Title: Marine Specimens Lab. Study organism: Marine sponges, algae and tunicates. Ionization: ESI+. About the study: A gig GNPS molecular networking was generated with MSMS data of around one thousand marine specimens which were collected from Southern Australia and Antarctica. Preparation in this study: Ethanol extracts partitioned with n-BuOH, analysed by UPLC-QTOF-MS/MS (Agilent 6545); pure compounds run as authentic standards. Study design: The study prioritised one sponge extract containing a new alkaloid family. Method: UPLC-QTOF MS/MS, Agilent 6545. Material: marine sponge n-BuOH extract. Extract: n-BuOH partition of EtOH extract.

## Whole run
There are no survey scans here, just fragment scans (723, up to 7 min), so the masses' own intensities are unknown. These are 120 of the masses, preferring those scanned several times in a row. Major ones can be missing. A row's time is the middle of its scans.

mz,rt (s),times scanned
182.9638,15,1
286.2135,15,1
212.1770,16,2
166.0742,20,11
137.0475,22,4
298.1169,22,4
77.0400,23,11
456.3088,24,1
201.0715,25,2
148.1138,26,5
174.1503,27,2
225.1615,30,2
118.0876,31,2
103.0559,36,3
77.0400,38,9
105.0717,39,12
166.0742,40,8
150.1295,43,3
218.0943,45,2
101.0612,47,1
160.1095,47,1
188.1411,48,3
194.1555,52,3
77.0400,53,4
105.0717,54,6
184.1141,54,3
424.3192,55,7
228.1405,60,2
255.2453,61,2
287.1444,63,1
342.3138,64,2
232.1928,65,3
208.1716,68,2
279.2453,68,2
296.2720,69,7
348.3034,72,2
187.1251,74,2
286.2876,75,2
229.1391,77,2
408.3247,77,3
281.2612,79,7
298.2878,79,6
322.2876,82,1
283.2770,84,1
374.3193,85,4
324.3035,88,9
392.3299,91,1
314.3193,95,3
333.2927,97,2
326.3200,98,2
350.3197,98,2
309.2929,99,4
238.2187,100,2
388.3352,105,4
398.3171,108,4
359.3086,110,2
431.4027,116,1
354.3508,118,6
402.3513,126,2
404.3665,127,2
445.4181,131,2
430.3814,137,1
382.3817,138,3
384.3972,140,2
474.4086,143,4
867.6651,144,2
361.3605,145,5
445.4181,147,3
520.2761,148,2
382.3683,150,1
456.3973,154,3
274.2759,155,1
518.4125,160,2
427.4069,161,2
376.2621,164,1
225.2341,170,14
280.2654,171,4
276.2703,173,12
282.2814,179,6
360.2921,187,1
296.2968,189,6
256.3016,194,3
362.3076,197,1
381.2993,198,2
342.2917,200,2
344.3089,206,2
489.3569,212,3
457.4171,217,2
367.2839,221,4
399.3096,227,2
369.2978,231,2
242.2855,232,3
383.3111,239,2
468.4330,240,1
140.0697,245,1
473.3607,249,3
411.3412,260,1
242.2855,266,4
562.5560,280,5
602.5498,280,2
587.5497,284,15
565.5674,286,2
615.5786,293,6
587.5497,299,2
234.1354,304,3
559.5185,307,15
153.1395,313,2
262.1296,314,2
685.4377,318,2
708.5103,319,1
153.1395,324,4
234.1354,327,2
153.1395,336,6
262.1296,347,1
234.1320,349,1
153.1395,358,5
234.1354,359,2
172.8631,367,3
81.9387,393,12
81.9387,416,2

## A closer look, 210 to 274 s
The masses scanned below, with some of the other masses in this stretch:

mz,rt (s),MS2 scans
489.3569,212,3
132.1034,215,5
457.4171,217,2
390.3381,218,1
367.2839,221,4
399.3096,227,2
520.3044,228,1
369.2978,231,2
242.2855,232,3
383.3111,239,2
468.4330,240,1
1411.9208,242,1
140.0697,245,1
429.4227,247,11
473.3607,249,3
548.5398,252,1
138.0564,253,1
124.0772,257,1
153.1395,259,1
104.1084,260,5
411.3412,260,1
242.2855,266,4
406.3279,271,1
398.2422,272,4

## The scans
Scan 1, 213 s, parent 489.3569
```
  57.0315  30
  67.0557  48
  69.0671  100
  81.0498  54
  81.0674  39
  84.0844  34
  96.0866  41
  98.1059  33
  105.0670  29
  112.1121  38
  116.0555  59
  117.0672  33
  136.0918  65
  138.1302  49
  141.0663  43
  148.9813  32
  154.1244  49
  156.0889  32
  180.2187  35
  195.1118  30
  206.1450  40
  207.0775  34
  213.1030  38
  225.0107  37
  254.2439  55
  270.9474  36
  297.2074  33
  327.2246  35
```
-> By mass alone: 112.1121 C7H14N+.

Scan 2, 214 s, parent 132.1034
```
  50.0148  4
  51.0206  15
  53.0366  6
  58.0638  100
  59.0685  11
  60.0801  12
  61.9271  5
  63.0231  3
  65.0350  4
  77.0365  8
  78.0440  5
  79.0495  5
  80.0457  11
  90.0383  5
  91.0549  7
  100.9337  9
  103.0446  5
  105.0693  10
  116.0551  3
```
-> Ion C6H14NO2+, likely [M+H]+ of C6H13NO2; structure open.
Assigned peaks: m/z 58.0638 C3H8N+ loss of C3H6O2; m/z 60.0801 C3H10N+ loss of C3H4O2

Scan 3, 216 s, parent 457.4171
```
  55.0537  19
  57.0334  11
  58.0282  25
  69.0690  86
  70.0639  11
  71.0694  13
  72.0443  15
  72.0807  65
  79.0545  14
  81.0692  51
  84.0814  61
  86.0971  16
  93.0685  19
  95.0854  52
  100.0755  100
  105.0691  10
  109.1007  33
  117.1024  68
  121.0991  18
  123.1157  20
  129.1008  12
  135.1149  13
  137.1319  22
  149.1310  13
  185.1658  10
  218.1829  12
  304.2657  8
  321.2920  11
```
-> Ion C30H53N2O+, likely [M+H]+ of C30H52N2O; structure open.
Assigned peaks: m/z 55.0537 C4H7+; m/z 57.0334 C3H5O+; m/z 58.0282 C2H4NO+; m/z 69.0690 C5H9+; m/z 70.0639 C4H8N+; m/z 72.0443 C3H6NO+; m/z 72.0807 C4H10N+; m/z 79.0545 C6H7+; m/z 81.0692 C6H9+; m/z 84.0814 C5H10N+; m/z 86.0971 C5H12N+; m/z 93.0685 C7H9+; m/z 95.0854 C7H11+; m/z 100.0755 C5H10NO+; m/z 105.0691 C8H9+; m/z 109.1007 C8H13+; m/z 117.1024 C5H13N2O+; m/z 123.1157 C9H15+; m/z 129.1008 C6H13N2O+; m/z 137.1319 C10H17+; m/z 149.1310 C11H17+; m/z 185.1658 C10H21N2O+; m/z 304.2657 C20H34NO+ loss of C10H19N; m/z 321.2920 C20H37N2O+ loss of C10H16

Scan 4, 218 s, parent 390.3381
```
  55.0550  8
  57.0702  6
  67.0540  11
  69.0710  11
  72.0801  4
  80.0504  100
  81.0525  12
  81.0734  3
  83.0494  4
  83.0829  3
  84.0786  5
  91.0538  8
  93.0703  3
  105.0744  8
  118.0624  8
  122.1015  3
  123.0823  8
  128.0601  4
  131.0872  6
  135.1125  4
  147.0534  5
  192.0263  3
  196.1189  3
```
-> By mass alone: 80.0504 C5H6N+, 69.0710 C5H9+, 57.0702 C4H9+, 55.0550 C4H7+. Ranked ion formulas (unconfirmed): C25H44NO2+ 0.36.

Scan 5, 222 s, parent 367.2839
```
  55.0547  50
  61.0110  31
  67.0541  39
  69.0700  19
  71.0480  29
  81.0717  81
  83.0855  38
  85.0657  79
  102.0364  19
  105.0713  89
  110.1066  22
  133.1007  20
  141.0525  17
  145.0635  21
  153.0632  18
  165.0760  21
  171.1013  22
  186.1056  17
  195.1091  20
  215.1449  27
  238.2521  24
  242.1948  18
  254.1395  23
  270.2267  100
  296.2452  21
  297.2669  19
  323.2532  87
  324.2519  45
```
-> Ion formula probably C22H39O4+. Much of the strong signal is not assigned to this ion.

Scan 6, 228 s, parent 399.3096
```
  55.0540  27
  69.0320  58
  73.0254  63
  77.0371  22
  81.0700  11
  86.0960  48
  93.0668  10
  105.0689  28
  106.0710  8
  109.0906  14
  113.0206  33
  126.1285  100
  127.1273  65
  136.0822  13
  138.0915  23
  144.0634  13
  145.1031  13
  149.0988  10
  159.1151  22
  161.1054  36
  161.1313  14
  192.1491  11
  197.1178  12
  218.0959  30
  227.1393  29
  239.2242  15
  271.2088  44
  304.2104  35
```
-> By mass alone: 126.1285 C8H16N+, 86.0960 C5H12N+, 81.0700 C6H9+, 55.0540 C4H7+. Often a marker: 86.0960 (leucine or isoleucine immonium); isomers are possible.

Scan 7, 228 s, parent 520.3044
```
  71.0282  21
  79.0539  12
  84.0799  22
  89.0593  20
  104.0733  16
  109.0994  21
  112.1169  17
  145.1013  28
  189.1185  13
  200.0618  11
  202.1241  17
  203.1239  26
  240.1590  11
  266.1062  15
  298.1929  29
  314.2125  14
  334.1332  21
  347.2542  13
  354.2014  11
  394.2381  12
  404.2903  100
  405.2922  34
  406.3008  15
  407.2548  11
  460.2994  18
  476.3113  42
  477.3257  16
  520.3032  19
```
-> By mass alone: 145.1013 C11H13+, 89.0593 C4H9O2+, 84.0799 C5H10N+. Often a marker: 89.0593 (polyethylene glycol unit), 84.0799 (lysine or pipecolate immonium); isomers are possible.

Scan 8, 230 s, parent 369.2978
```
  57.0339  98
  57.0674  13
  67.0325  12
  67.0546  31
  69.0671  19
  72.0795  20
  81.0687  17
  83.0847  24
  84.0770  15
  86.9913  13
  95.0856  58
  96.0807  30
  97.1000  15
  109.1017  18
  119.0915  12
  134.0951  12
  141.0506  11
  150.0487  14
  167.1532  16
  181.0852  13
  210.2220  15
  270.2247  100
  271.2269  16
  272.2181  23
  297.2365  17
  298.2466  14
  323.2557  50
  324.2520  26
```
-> Ion formula probably C22H41O4+.

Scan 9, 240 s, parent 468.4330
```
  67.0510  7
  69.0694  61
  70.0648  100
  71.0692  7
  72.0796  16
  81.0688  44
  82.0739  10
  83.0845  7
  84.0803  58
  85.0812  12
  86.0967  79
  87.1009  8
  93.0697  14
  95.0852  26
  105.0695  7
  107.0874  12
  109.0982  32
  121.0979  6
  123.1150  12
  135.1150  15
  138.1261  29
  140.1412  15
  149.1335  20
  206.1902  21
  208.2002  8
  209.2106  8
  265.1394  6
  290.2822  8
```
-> By mass alone: 149.1335 C11H17+, 93.0697 C7H9+, 86.0967 C5H12N+, 84.0803 C5H10N+, 83.0845 C6H11+, 72.0796 C4H10N+, 70.0648 C4H8N+, 69.0694 C5H9+. Often a marker: 86.0967 (leucine or isoleucine immonium), 84.0803 (lysine or pipecolate immonium), 70.0648 (proline immonium); isomers are possible.

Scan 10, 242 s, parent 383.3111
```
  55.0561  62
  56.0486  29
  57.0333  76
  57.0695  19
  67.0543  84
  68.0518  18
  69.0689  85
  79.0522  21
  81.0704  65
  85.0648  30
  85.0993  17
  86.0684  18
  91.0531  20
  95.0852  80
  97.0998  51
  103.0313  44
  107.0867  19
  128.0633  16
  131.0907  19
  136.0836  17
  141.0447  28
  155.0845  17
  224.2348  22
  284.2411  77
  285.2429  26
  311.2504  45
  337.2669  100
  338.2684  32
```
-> By mass alone: 107.0867 C8H11+, 97.0998 C7H13+, 81.0704 C6H9+, 69.0689 C5H9+, 67.0543 C5H7+, 57.0695 C4H9+, 57.0333 C3H5O+, 56.0486 C3H6N+.

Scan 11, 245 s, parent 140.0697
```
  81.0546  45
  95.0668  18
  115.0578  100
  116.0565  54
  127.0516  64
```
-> Ion formula probably C7H10NO2+. Much of the strong signal is not assigned to this ion.

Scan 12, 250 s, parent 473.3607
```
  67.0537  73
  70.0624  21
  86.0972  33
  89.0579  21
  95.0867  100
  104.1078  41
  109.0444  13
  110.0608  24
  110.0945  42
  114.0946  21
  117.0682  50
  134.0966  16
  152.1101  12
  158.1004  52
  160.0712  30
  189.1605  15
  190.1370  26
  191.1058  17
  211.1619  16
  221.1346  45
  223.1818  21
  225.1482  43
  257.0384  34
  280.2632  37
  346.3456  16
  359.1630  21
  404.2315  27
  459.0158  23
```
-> By mass alone: 134.0966 C9H12N+, 104.1078 C5H14NO+, 95.0867 C7H11+, 86.0972 C5H12N+. Often a marker: 104.1078 (choline), 86.0972 (leucine or isoleucine immonium); isomers are possible.

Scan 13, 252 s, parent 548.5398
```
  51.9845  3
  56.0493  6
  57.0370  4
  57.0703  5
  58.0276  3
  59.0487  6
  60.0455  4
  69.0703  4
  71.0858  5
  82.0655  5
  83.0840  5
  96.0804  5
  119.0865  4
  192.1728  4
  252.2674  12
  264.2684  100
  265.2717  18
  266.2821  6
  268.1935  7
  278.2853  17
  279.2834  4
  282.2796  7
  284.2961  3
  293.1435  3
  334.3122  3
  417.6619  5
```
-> Level 3: Cer 18:1;O2/18:0 | C36H71NO3 | [M+H-H2O]+.
Assigned peaks: m/z 56.0493 C3H6N+; m/z 57.0703 C4H9+; m/z 59.0487 C3H7O+; m/z 60.0455 C2H6NO+; m/z 69.0703 C5H9+; m/z 71.0858 C5H11+; m/z 82.0655 C5H8N+; m/z 83.0840 C6H11+; m/z 96.0804 C6H10N+; m/z 192.1728 C13H22N+; m/z 252.2674 C17H34N+; m/z 264.2684 C18H34N+; m/z 266.2821 C18H36N+; m/z 278.2853 C19H36N+; m/z 282.2796 C18H36NO+

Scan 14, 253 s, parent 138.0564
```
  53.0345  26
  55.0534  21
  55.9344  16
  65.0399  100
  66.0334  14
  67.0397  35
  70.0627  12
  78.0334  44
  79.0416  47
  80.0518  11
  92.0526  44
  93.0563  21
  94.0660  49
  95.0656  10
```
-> Neutral losses: CO2 to 94.0660. By mass alone: 94.0660 C6H8N+, 65.0399 C5H5+.

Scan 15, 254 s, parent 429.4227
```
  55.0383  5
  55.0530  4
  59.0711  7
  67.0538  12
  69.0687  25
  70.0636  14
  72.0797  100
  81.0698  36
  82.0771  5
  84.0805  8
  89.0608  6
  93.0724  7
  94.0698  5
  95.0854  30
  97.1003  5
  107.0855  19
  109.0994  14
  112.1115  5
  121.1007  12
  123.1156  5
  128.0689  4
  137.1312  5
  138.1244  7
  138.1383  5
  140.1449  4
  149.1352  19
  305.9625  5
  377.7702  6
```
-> By mass alone: 112.1115 C7H14N+, 107.0855 C8H11+, 97.1003 C7H13+, 95.0854 C7H11+, 89.0608 C4H9O2+, 84.0805 C5H10N+, 81.0698 C6H9+, 72.0797 C4H10N+, 70.0636 C4H8N+, 69.0687 C5H9+. Ranked ion formulas (unconfirmed): C29H53N2+ 0.11.

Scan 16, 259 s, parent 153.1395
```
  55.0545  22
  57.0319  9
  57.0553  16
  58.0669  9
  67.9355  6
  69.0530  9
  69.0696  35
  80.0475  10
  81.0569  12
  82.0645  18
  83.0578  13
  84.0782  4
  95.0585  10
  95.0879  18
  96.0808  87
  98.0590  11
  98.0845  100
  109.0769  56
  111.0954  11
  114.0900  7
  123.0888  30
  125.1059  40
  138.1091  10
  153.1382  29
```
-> The ion is C9H17N2+.
Assigned peaks: m/z 55.0545 C4H7+ loss of C5H10N2; m/z 69.0696 C5H9+ loss of C4H8N2; m/z 82.0645 C5H8N+ loss of C4H9N; m/z 96.0808 C6H10N+ loss of C3H7N; m/z 109.0769 C6H9N2+ loss of C3H8; m/z 125.1059 C7H13N2+ loss of C2H4; m/z 153.1382 precursor

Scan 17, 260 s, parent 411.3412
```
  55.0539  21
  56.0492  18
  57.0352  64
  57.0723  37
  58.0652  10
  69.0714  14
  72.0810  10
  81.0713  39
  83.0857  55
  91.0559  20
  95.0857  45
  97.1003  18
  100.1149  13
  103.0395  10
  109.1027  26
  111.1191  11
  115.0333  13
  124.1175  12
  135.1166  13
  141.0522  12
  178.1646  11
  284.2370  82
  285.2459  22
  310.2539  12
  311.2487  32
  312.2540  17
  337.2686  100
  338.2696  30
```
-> By mass alone: 135.1166 C10H15+, 97.1003 C7H13+, 95.0857 C7H11+, 83.0857 C6H11+, 81.0713 C6H9+, 72.0810 C4H10N+, 58.0652 C3H8N+, 56.0492 C3H6N+, 55.0539 C4H7+.

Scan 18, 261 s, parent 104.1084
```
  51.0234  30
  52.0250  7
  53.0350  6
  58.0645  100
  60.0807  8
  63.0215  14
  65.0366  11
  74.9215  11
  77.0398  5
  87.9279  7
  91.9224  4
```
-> By mass alone: 60.0807 C3H10N+.

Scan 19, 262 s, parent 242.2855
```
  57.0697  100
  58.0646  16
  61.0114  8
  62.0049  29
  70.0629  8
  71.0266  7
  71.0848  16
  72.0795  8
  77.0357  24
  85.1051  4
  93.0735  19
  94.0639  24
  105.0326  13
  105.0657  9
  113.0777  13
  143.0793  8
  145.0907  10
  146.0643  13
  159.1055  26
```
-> The ion is C16H36N+. A better scan would help confirm this.

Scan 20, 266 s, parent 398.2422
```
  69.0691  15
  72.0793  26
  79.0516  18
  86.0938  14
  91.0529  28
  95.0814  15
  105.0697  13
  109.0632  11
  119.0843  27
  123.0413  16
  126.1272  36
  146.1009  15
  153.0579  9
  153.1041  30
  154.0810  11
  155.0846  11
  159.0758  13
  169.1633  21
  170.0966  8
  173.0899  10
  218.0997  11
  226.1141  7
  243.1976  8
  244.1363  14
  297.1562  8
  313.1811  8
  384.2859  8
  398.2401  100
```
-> By mass alone: 170.0966 C12H12N+, 126.1272 C8H16N+, 105.0697 C8H9+, 72.0793 C4H10N+, 69.0691 C5H9+.

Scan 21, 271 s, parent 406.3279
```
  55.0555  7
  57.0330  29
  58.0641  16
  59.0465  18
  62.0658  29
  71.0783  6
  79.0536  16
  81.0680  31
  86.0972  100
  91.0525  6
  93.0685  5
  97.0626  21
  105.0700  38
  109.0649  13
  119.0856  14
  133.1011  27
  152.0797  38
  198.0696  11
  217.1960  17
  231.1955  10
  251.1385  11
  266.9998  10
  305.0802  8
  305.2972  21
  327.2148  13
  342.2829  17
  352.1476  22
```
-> By mass alone: 133.1011 C10H13+, 119.0856 C9H11+, 105.0700 C8H9+, 86.0972 C5H12N+, 58.0641 C3H8N+, 57.0330 C3H5O+, 55.0555 C4H7+. Often a marker: 86.0972 (leucine or isoleucine immonium); isomers are possible.

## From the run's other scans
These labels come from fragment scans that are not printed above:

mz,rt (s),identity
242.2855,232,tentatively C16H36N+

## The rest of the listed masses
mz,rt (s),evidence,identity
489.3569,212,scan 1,unknown
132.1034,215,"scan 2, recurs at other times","probably C6H13NO2 [M+H]+ (perhaps background, or a peak's tail)"
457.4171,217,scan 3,probably C30H52N2O [M+H]+
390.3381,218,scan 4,unknown
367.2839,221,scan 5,tentatively C22H39O4+ (the spectrum may be mixed)
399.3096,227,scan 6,unknown
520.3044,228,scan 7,unknown
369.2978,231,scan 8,tentatively C22H41O4+
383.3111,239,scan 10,unknown
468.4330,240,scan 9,unknown
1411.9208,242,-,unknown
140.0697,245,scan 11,tentatively C7H10NO2+ (the spectrum may be mixed)
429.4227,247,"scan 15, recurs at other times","unknown (perhaps background, or a peak's tail)"
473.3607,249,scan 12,unknown
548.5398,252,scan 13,"Cer 18:1;O2/18:0, C36H71NO3 [M+H-H2O]+"
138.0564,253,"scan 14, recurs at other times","unknown (perhaps background, or a peak's tail)"
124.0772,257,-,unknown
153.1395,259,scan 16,C9H17N2+
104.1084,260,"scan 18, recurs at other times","unknown (perhaps background, or a peak's tail)"
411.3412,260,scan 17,unknown
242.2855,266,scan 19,probably C16H36N+
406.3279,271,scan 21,unknown
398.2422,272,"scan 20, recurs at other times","unknown (perhaps background, or a peak's tail)"